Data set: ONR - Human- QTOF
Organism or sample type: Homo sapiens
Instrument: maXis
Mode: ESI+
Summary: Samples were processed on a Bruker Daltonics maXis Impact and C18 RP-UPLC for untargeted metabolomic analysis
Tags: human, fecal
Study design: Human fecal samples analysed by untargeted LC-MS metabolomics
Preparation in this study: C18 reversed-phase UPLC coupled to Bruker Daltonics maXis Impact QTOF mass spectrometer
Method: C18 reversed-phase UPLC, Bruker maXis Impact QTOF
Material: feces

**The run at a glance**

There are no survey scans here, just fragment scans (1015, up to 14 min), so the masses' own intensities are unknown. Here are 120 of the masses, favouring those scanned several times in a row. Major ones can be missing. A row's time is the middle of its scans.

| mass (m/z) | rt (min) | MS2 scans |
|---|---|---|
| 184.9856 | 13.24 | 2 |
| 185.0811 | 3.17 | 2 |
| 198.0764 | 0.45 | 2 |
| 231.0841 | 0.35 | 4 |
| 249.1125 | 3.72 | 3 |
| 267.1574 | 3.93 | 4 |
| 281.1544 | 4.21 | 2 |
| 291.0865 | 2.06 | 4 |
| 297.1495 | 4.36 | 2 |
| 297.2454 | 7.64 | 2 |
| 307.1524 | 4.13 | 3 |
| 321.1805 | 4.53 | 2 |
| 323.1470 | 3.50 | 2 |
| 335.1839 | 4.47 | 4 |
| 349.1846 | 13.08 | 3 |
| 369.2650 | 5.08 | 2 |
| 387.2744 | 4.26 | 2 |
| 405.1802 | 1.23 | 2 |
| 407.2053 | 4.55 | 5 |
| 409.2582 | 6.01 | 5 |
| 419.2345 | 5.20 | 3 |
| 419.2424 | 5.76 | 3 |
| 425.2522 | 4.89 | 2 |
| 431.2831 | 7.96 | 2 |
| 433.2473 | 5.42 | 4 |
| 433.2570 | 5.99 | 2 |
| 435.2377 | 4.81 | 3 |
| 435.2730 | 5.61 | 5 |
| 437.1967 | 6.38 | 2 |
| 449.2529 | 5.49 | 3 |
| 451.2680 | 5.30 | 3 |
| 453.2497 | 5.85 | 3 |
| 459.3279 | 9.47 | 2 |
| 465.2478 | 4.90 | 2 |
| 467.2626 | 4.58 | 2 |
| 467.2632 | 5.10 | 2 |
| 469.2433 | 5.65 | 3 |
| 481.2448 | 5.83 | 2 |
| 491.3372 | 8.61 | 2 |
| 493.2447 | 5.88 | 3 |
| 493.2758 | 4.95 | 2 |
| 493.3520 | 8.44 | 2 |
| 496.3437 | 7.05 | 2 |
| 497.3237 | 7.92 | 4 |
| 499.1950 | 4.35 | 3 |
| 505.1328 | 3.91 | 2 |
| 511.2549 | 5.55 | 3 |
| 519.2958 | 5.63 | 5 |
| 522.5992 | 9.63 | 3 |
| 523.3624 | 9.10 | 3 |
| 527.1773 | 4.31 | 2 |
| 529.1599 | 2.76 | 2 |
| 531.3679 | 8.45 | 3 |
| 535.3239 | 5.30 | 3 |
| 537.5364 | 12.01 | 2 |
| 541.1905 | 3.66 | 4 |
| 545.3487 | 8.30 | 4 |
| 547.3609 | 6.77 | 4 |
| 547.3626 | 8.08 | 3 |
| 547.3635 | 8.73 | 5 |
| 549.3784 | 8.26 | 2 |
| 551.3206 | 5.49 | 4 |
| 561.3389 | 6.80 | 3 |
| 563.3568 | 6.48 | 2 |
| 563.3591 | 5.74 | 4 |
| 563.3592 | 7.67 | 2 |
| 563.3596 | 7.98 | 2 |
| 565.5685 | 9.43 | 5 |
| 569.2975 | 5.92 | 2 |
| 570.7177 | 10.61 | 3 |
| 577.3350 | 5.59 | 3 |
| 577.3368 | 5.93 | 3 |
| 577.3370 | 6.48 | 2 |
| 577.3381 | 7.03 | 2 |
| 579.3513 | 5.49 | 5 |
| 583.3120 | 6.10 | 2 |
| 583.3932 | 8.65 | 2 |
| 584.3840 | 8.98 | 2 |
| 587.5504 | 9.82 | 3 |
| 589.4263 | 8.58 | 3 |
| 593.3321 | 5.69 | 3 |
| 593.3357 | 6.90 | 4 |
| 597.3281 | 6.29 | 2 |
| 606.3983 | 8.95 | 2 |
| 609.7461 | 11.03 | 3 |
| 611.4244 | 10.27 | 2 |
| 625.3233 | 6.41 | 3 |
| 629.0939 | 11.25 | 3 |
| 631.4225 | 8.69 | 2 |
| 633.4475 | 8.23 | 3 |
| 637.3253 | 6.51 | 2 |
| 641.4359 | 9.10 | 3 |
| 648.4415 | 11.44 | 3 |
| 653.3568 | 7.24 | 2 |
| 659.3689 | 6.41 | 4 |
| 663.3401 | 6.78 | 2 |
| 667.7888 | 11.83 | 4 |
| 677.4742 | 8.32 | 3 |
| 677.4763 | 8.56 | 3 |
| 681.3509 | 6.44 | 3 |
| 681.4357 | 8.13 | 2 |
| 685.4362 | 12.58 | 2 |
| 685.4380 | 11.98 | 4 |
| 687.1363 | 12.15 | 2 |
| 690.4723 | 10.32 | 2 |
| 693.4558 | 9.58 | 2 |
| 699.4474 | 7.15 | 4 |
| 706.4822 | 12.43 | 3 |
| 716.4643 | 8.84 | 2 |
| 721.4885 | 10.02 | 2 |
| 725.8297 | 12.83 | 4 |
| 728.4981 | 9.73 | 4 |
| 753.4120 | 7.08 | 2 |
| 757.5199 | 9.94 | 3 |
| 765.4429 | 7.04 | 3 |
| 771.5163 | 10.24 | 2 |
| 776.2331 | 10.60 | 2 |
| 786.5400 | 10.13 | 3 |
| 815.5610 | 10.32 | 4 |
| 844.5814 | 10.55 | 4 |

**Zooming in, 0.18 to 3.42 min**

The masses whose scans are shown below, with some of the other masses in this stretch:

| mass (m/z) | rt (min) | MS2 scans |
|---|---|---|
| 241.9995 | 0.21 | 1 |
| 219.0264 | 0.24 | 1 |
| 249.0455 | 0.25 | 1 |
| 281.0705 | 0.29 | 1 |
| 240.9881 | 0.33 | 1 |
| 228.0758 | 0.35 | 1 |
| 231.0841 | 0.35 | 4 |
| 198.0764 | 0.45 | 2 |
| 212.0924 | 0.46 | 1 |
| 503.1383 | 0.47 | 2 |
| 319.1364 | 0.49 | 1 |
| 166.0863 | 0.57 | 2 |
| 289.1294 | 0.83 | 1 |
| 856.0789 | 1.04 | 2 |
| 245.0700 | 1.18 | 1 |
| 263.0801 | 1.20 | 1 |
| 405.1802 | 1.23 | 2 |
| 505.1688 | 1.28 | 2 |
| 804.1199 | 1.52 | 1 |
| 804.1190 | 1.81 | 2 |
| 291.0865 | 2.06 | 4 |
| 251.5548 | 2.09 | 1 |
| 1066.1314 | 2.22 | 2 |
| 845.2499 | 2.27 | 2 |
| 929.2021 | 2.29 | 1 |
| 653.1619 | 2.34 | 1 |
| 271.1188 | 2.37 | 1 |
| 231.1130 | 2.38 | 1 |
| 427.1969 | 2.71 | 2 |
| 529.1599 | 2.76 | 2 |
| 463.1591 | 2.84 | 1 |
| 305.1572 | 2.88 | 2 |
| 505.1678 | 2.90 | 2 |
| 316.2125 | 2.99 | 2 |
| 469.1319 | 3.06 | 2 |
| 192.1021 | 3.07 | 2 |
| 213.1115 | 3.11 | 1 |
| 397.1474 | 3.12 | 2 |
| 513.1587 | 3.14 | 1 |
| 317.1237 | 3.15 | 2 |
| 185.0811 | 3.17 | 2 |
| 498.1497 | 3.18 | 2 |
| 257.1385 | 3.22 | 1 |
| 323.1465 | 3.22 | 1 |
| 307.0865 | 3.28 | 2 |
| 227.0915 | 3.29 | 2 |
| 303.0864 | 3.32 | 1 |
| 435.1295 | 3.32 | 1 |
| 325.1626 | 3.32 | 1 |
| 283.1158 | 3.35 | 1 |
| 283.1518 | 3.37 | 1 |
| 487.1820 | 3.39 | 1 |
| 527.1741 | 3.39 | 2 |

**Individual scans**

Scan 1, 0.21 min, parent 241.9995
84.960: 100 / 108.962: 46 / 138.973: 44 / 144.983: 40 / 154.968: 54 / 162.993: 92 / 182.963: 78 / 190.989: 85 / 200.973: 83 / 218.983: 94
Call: Likely inorganic or metal-containing ion. (p = 0.80)

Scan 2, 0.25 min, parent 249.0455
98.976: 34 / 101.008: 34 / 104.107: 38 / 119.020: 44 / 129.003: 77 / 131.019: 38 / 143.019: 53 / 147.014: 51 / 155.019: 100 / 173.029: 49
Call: Not annotated.

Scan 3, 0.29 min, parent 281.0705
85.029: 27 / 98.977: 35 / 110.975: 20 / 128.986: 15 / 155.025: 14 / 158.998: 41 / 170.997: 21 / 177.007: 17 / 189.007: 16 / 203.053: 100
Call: Formula candidates: C11H13N4O3S+ 0.49; C7H19N2NaO4PS+ 0.21.

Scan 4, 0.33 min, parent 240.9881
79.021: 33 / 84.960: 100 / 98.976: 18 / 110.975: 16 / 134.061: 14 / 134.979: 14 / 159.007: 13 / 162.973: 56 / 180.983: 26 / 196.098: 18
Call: Likely inorganic or metal-containing ion. A better scan would help confirm this. (p = 0.77)

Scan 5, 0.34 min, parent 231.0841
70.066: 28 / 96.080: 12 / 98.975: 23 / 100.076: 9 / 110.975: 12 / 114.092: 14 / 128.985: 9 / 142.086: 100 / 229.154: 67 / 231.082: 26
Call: Small ions: 70.066 C4H8N+.

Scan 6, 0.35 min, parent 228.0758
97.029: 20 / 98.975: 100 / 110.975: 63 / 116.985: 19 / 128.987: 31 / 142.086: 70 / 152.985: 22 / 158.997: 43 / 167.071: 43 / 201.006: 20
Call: Probably not a sample metabolite as such: calcium adduct ion, CaC5H18NO6+. (p = 0.59)

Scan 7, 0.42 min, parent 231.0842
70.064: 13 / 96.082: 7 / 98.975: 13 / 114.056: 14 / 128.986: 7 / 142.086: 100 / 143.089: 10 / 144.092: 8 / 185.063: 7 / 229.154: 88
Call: Small ions: 96.082 C6H10N+, 70.064 C4H8N+.

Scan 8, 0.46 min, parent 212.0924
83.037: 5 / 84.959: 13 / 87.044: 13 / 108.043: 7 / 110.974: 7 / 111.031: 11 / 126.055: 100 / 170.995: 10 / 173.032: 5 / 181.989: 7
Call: Tentative composition C10H14NO4+. (p = 0.76).
Chance of each structure for C10H13NO4 [M+H]+: 4-(3-hydroxy-2-methyl-4-oxo-1-pyridinyl)butanoic acid, Cc1c(O)c(=O)ccn1CCCC(=O)O (0.10); 4-[(2-methoxy-4-pyridinyl)oxy]butanoic acid, COc1cc(OCCCC(=O)O)ccn1 (0.04); not listed (0.86)
Assigned peaks: m/z 126.055 C6H8NO2+ (loss of C4H6O2); m/z 108.043 C6H6NO+ (loss of C4H8O3); m/z 87.044 C4H7O2+ (loss of C6H7NO2)

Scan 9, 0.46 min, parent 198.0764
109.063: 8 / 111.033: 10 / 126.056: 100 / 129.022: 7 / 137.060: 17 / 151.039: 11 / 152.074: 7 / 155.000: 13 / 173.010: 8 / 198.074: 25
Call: Tentative composition C9H12NO4+. (p = 0.62).
Assigned peaks: m/z 151.039 C8H7O3+ (loss of CH5NO); m/z 137.060 C8H9O2+ (loss of CH3NO2); m/z 126.056 C6H8NO2+ (loss of C3H4O2)

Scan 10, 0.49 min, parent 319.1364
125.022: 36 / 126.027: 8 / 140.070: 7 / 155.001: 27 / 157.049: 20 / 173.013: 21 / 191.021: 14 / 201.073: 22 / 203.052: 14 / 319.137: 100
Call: Ion C12H24NaO8+, likely [M+Na]+ of C12H24O8; structure open. A better scan would help confirm this. (p = 0.85).
Assigned peaks: m/z 319.137 C12H24NaO8+ precursor; m/z 203.052 C6H12NaO6+ (loss of C6H12O2); m/z 201.073 C7H14NaO5+ (loss of C5H10O3)

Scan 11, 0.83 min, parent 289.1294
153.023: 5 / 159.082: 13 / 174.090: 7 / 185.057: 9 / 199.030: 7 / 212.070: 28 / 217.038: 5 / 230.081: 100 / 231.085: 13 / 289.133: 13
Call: Formula candidates: C13H21O7+ 0.71; C14H17N4O3+ 0.22. If right, neutral C13H20O7, [M+H]+. Assuming C13H21O7+: assigned ions: 217.038 C8H9O7+, 159.082 C11H11O+.

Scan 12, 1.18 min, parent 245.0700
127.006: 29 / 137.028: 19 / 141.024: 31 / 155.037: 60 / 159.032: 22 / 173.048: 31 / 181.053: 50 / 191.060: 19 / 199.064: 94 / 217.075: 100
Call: Precursor loses CO to 217.075, CH2O2 to 199.064, CH2O2 + H2O to 181.053. Formula candidates: C8H13N4O3S+ 0.10.

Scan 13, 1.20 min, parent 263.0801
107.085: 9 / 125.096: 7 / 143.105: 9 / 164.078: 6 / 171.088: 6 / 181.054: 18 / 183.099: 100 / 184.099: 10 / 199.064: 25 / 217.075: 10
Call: Precursor loses CH2O2 + H2O to 199.064. Formula candidates: C9H16N2O5P+ 0.25.

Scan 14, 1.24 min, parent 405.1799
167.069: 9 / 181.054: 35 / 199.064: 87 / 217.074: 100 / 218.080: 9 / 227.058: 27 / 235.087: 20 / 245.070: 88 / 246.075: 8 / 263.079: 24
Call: Formula candidates: C19H25N4O6+ 0.09.

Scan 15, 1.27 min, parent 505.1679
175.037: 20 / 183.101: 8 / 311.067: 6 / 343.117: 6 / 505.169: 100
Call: Ion C23H30NaO11+, likely [M+Na]+ of C23H30O11; structure open. A better scan would help confirm this. (p = 0.86).
Assigned peaks: m/z 505.169 C23H30NaO11+ precursor; m/z 343.117 C17H20NaO6+ (loss of C6H10O5); m/z 175.037 C8H8NaO3+

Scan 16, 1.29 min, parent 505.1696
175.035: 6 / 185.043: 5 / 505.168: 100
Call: The ion is C23H30NaO11+. A better scan would help confirm this.

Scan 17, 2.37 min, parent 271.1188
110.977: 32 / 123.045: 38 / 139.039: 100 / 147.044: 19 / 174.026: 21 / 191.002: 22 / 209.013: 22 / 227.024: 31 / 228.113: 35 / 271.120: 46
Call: Probably not a sample metabolite as such: calcium adduct ion, CaC8H22N3O3Na+. (p = 0.61)

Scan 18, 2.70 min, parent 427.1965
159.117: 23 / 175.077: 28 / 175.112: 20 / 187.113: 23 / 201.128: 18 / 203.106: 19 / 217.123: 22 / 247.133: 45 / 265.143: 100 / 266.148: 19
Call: Ion C21H31O9+, likely [M+H]+ of C21H30O9; structure open. (p = 0.89).
Assigned peaks: m/z 265.143 C15H21O4+ (loss of C6H10O5); m/z 247.133 C15H19O3+ (loss of C6H12O6); m/z 217.123 C14H17O2+; m/z 203.106 C13H15O2+; m/z 201.128 C14H17O+; m/z 187.113 C13H15O+; m/z 175.112 C12H15O+; m/z 175.077 C11H11O2+; m/z 159.117 C12H15+

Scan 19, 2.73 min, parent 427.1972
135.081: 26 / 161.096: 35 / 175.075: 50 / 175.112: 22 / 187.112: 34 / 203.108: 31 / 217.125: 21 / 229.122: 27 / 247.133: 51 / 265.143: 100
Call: Ion C21H31O9+, likely [M+H]+ of C21H30O9; structure open. (p = 0.93).
Assigned peaks: m/z 265.143 C15H21O4+ (loss of C6H10O5); m/z 247.133 C15H19O3+ (loss of C6H12O6); m/z 229.122 C15H17O2+ (loss of C6H14O7); m/z 217.125 C14H17O2+; m/z 203.108 C13H15O2+; m/z 187.112 C13H15O+; m/z 175.112 C12H15O+; m/z 175.075 C11H11O2+; m/z 161.096 C11H13O+; m/z 135.081 C9H11O+

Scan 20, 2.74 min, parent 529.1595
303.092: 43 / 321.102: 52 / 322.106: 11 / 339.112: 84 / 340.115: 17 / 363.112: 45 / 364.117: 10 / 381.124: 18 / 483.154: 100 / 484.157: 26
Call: Precursor loses CH2O2 to 483.154. Formula candidates: C29H25N2O8+ 0.16.

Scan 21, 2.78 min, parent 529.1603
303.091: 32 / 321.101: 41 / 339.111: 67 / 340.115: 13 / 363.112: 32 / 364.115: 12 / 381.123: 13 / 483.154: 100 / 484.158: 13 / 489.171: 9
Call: Precursor loses CH2O2 to 483.154. Formula candidates: C24H25N4O10+ 0.16.

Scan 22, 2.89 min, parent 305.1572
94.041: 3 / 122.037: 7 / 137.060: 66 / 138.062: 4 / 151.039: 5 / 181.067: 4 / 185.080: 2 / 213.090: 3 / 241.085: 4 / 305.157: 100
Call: Tentatively Hexaethylene glycol, OCCOCCOCCOCCOCCOCCO (C12H26O7, [M+Na]+). This ion alone may not settle the call. (p = 0.56).
Assigned peaks: m/z 305.157 C12H26NaO7+ precursor; m/z 137.060 C8H9O2+

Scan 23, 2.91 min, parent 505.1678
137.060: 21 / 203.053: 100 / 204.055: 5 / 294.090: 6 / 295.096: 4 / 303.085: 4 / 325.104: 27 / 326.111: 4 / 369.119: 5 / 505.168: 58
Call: Formula C23H30O11, ion [M+Na]+. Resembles Hovetrichoside A (COc1cc(C(CO)C(OC2OC(CO)C(O)C(O)C2O)c2ccc(O)c(OC)c2)ccc1O) but not peak for peak; possibly an isomer. Belongs to Phenylpropanoids and polyketides > Stilbenes.
Assigned peaks: m/z 505.168 C23H30NaO11+ precursor; m/z 325.104 C17H18NaO5+ (loss of C6H12O6); m/z 295.096 C16H16NaO4+; m/z 203.053 C6H12NaO6+

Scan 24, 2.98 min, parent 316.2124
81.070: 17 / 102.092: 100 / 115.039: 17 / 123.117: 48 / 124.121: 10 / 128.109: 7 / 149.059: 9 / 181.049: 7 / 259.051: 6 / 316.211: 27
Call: Ion C16H30NO5+, likely [M+H]+ of C16H29NO5; structure open. (p = 0.87).
Chance of each structure for C16H29NO5 [M+H]+: COC(=O)CCC(=O)OCCN1C(C)(C)CC(O)CC1(C)C (0.11); CC1(C)CC(OC(=O)CCCC(=O)O)CC(C)(C)N1CCO (in silico) (0.03); COC(=O)CCC(=O)OC1CC(C)(C)N(CCO)C(C)(C)C1 (in silico) (0.03); not listed (0.83)
Assigned peaks: m/z 316.211 C16H30NO5+ precursor; m/z 149.059 C9H9O2+; m/z 128.109 C7H14NO+ (loss of C9H16O4); m/z 123.117 C9H15+ (loss of C7H15NO5); m/z 115.039 C5H7O3+; m/z 102.092 C5H12NO+; m/z 81.070 C6H9+

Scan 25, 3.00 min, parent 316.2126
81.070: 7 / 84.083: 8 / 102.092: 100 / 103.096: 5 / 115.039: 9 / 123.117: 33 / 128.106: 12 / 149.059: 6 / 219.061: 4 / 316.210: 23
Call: Ion C16H30NO5+, likely [M+H]+ of C16H29NO5; structure open. (p = 0.89). Class: Fatty Acyls.
Chance of each structure for C16H29NO5 [M+H]+: COC(=O)CCC(=O)OCCN1C(C)(C)CC(O)CC1(C)C (0.11); CC1(C)CC(OC(=O)CCCC(=O)O)CC(C)(C)N1CCO (in silico) (0.03); COC(=O)CCC(=O)OC1CC(C)(C)N(CCO)C(C)(C)C1 (in silico) (0.03); not listed (0.83)
Assigned peaks: m/z 316.210 C16H30NO5+ precursor; m/z 149.059 C9H9O2+; m/z 128.106 C7H14NO+ (loss of C9H16O4); m/z 123.117 C9H15+ (loss of C7H15NO5); m/z 115.039 C5H7O3+; m/z 102.092 C5H12NO+; m/z 84.083 C5H10N+; m/z 81.070 C6H9+

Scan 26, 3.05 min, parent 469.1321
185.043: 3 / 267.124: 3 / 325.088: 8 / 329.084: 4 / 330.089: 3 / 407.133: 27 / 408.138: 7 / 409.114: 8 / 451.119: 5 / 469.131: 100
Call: Tentatively COc1cc(OC2OC(COC(=O)CC(C)(O)CC(=O)O)C(O)C(O)C2O)ccc1O or a related isomer (C19H26O12, [M+Na]+). (p = 0.66).
Assigned peaks: m/z 469.131 C19H26NaO12+ precursor; m/z 451.119 C19H24NaO11+ (loss of H2O); m/z 407.133 C18H24NaO9+ (loss of CH2O3); m/z 329.084 C12H18NaO9+ (loss of C7H8O3); m/z 325.088 C13H18NaO8+ (loss of C6H8O4)

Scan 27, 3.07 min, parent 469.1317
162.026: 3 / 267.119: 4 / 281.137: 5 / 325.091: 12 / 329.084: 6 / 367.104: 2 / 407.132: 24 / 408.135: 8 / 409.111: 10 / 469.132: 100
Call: Tentatively COc1cc(OC2OC(COC(=O)CC(C)(O)CC(=O)O)C(O)C(O)C2O)ccc1O or a related isomer (C19H26O12, [M+Na]+). (p = 0.65). Class: Saccharolipids.
Assigned peaks: m/z 469.132 C19H26NaO12+ precursor; m/z 409.111 C17H22NaO10+ (loss of C2H4O2); m/z 407.132 C18H24NaO9+ (loss of CH2O3); m/z 329.084 C12H18NaO9+ (loss of C7H8O3); m/z 267.119 C12H20NaO5+

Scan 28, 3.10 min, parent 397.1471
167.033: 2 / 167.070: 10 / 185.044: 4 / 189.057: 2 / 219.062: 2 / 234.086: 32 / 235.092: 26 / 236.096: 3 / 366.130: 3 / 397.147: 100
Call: Tentatively Dihydrosyringin, COc1cc(CCCO)cc(OC)c1OC1OC(CO)C(O)C(O)C1O or a related isomer (C17H26O9, [M+Na]+). (p = 0.50).
Chance of each structure for C17H26O9 [M+Na]+: Dihydrosyringin, COc1cc(CCCO)cc(OC)c1OC1OC(CO)C(O)C(O)C1O (0.41); not listed (0.59)
Assigned peaks: m/z 397.147 C17H26NaO9+ precursor; m/z 235.092 C11H16NaO4+ (loss of C6H10O5); m/z 219.062 C10H12NaO4+ (loss of C7H14O5); m/z 189.057 C11H9O3+

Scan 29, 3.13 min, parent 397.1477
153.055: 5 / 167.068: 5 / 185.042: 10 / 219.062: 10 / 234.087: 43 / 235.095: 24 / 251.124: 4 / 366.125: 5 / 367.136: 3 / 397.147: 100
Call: Tentatively Dihydrosyringin, COc1cc(CCCO)cc(OC)c1OC1OC(CO)C(O)C(O)C1O or a related isomer (C17H26O9, [M+Na]+). (p = 0.53). Class: Organooxygen compounds.
Assigned peaks: m/z 397.147 C17H26NaO9+ precursor; m/z 367.136 C16H24NaO8+ (loss of CH2O); m/z 251.124 C12H20NaO4+ (loss of C5H6O5); m/z 235.095 C11H16NaO4+ (loss of C6H10O5); m/z 219.062 C10H12NaO4+ (loss of C7H14O5); m/z 185.042 C6H10NaO5+; m/z 167.068 C7H12NaO3+

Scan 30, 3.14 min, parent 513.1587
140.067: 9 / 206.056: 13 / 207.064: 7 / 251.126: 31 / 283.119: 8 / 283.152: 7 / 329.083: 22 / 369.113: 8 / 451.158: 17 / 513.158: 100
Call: Ion C21H30NaO13+, likely [M+Na]+ of C21H30O13; structure open. (p = 0.95).
Chance of each structure for C21H30O13 [M+Na]+: COc1cc(CO)cc(OC)c1OC1OC(COC(=O)CC(C)(O)CC(=O)O)C(O)C(O)C1O (in silico) (0.20); COc1cc(OC2OC(COC(=O)CC(C)(O)CC(=O)O)C(O)C(O)C2O)cc(OC)c1OC (in silico) (0.03); not listed (0.77)
Assigned peaks: m/z 513.158 C21H30NaO13+ precursor; m/z 451.158 C20H28NaO10+ (loss of CH2O3); m/z 369.113 C15H22NaO9+ (loss of C6H8O4); m/z 329.083 C12H18NaO9+ (loss of C9H12O4); m/z 251.126 C12H20NaO4+

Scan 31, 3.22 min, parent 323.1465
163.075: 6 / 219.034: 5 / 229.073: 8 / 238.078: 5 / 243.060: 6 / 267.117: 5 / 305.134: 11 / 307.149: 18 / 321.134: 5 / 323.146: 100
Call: Tentative composition C15H24NaO6+. A better scan would help confirm this.

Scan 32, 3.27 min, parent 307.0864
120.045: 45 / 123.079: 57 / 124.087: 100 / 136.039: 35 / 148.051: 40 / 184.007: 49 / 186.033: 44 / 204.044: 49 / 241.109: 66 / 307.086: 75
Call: Likely Cc1cc(C)nc(NS(=O)(=O)c2ccc(NC=O)cc2)n1 (C13H14N4O3S, [M+H]+). (p = 0.72). Class: Benzene and substituted derivatives.
Chance of each structure for C13H14N4O3S [M+H]+: Cc1cc(C)nc(NS(=O)(=O)c2ccc(NC=O)cc2)n1 (0.72); not listed (0.28)
Assigned peaks: m/z 307.086 C13H15N4O3S+ precursor; m/z 241.109 C13H13N4O+ (loss of H2O2S); m/z 204.044 C6H10N3O3S+ (loss of C7H5N); m/z 186.033 C6H8N3O2S+ (*S(=O)(=O)Nc1nc(C)cc(C)n1); m/z 184.007 C7H6NO3S+ (*S(=O)(=O)c1ccc(NC=O)cc1); m/z 148.051 C7H6N3O+ (loss of C6H9NO2S); m/z 136.039 C7H6NO2+ (loss of C6H9N3OS); m/z 124.087 C6H10N3+ (*Nc1nc(C)cc(C)n1); m/z 120.045 C7H6NO+ (*c1ccc(NC=O)cc1)

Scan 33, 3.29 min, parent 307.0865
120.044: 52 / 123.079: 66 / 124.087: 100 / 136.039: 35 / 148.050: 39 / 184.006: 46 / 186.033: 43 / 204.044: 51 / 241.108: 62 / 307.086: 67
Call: Likely Cc1cc(C)nc(NS(=O)(=O)c2ccc(NC=O)cc2)n1 (C13H14N4O3S, [M+H]+). (p = 0.72).
Chance of each structure for C13H14N4O3S [M+H]+: Cc1cc(C)nc(NS(=O)(=O)c2ccc(NC=O)cc2)n1 (0.72); not listed (0.28)
Assigned peaks: m/z 307.086 C13H15N4O3S+ precursor; m/z 241.108 C13H13N4O+ (loss of H2O2S); m/z 204.044 C6H10N3O3S+ (loss of C7H5N); m/z 186.033 C6H8N3O2S+ (*S(=O)(=O)Nc1nc(C)cc(C)n1); m/z 184.006 C7H6NO3S+ (*S(=O)(=O)c1ccc(NC=O)cc1); m/z 148.050 C7H6N3O+ (loss of C6H9NO2S); m/z 124.087 C6H10N3+ (*Nc1nc(C)cc(C)n1); m/z 120.044 C7H6NO+ (*c1ccc(NC=O)cc1)

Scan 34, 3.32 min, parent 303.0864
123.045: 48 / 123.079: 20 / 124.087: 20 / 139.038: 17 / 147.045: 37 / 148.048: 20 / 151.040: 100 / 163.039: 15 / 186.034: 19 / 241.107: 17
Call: The ion is C16H15O6+. (p = 0.97).
Assigned peaks: m/z 163.039 C9H7O3+ (loss of C7H8O3); m/z 151.040 C8H7O3+ (loss of C8H8O3); m/z 147.045 C9H7O2+ (loss of C7H8O4); m/z 139.038 C7H7O3+ (loss of C9H8O3); m/z 123.079 C8H11O+ (loss of C8H4O5); m/z 123.045 C7H7O2+ (loss of C9H8O4)

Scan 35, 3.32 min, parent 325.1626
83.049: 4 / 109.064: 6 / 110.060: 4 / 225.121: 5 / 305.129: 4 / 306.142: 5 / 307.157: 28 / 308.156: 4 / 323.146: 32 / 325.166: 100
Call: Tentative composition C15H26NaO6+. The call may need more than this one scan.

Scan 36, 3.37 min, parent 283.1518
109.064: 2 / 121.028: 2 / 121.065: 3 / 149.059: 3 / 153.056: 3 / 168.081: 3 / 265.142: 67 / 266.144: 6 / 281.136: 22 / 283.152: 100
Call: Tentative composition C13H24NaO5+. (p = 0.71).
Assigned peaks: m/z 283.152 C13H24NaO5+ precursor; m/z 265.142 C13H22NaO4+ (loss of H2O); m/z 121.065 C8H9O+

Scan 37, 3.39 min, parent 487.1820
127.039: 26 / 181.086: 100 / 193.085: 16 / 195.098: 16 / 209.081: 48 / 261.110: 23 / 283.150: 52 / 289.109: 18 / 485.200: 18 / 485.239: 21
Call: Tentative composition C22H31O12+. This ion alone may not settle the call. (p = 0.74).
Assigned peaks: m/z 289.109 C16H17O5+ (loss of C6H14O7); m/z 261.110 C15H17O4+; m/z 209.081 C11H13O4+; m/z 193.085 C11H13O3+; m/z 181.086 C10H13O3+; m/z 127.039 C6H7O3+

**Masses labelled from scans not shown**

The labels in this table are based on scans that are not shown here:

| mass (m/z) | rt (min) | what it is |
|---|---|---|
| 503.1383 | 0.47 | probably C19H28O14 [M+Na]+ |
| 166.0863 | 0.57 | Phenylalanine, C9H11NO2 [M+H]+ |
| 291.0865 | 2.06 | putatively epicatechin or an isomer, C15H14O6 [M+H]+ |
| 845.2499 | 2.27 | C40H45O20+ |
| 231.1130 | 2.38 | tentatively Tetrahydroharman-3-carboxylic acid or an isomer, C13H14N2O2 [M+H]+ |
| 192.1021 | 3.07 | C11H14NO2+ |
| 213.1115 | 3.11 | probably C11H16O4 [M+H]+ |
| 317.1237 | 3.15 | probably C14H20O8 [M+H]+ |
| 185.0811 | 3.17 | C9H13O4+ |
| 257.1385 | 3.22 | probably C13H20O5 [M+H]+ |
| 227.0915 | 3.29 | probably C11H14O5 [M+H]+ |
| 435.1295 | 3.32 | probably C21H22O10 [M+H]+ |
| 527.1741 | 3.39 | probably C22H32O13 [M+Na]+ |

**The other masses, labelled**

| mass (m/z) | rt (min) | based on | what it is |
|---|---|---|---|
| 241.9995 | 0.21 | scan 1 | probably an inorganic or metal-containing ion |
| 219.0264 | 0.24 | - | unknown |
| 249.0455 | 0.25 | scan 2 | unknown |
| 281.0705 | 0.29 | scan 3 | unknown |
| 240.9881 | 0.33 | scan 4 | probably an inorganic or metal-containing ion |
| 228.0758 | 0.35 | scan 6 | probably a calcium adduct ion |
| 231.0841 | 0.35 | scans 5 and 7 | unknown |
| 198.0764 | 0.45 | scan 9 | tentatively C9H12NO4+ |
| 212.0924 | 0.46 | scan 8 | tentatively C10H14NO4+ |
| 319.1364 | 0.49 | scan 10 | probably C12H24O8 [M+Na]+ |
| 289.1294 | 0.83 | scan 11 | unknown |
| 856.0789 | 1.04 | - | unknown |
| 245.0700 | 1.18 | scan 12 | unknown |
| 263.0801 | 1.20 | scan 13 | unknown |
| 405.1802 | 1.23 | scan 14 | unknown |
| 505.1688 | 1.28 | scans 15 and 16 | probably C23H30O11 [M+Na]+ |
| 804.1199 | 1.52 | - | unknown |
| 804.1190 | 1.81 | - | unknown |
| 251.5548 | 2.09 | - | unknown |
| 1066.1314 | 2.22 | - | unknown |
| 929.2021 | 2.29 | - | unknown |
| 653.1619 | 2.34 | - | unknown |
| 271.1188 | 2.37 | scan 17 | probably a calcium adduct ion |
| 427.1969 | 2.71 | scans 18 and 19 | probably C21H30O9 [M+H]+ |
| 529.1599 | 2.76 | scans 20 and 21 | unknown |
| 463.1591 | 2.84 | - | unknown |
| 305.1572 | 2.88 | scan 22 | tentatively Hexaethylene glycol, C12H26O7 [M+Na]+, usually a lab contaminant |
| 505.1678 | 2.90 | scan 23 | tentatively Hovetrichoside A or an isomer, C23H30O11 [M+Na]+ |
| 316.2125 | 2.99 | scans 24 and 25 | probably C16H29NO5 [M+H]+ |
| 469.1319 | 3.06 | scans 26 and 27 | tentatively COc1cc(OC2OC(COC(=O)CC(C)(O)CC(=O)O)C(O)C(O)C2O)ccc1O or an isomer, C19H26O12 [M+Na]+ |
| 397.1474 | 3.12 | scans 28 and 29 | tentatively Dihydrosyringin or an isomer, C17H26O9 [M+Na]+ |
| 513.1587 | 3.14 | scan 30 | probably C21H30O13 [M+Na]+ |
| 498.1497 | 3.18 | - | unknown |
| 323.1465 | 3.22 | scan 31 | tentatively C15H24NaO6+ |
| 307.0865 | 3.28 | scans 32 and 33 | likely Cc1cc(C)nc(NS(=O)(=O)c2ccc(NC=O)cc2)n1, C13H14N4O3S [M+H]+ |
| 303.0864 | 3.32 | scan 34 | C16H15O6+ |
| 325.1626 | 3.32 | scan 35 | tentatively C15H26NaO6+ |
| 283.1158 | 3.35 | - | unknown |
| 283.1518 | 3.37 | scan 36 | tentatively C13H24NaO5+ |
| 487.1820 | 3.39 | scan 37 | tentatively C22H31O12+ |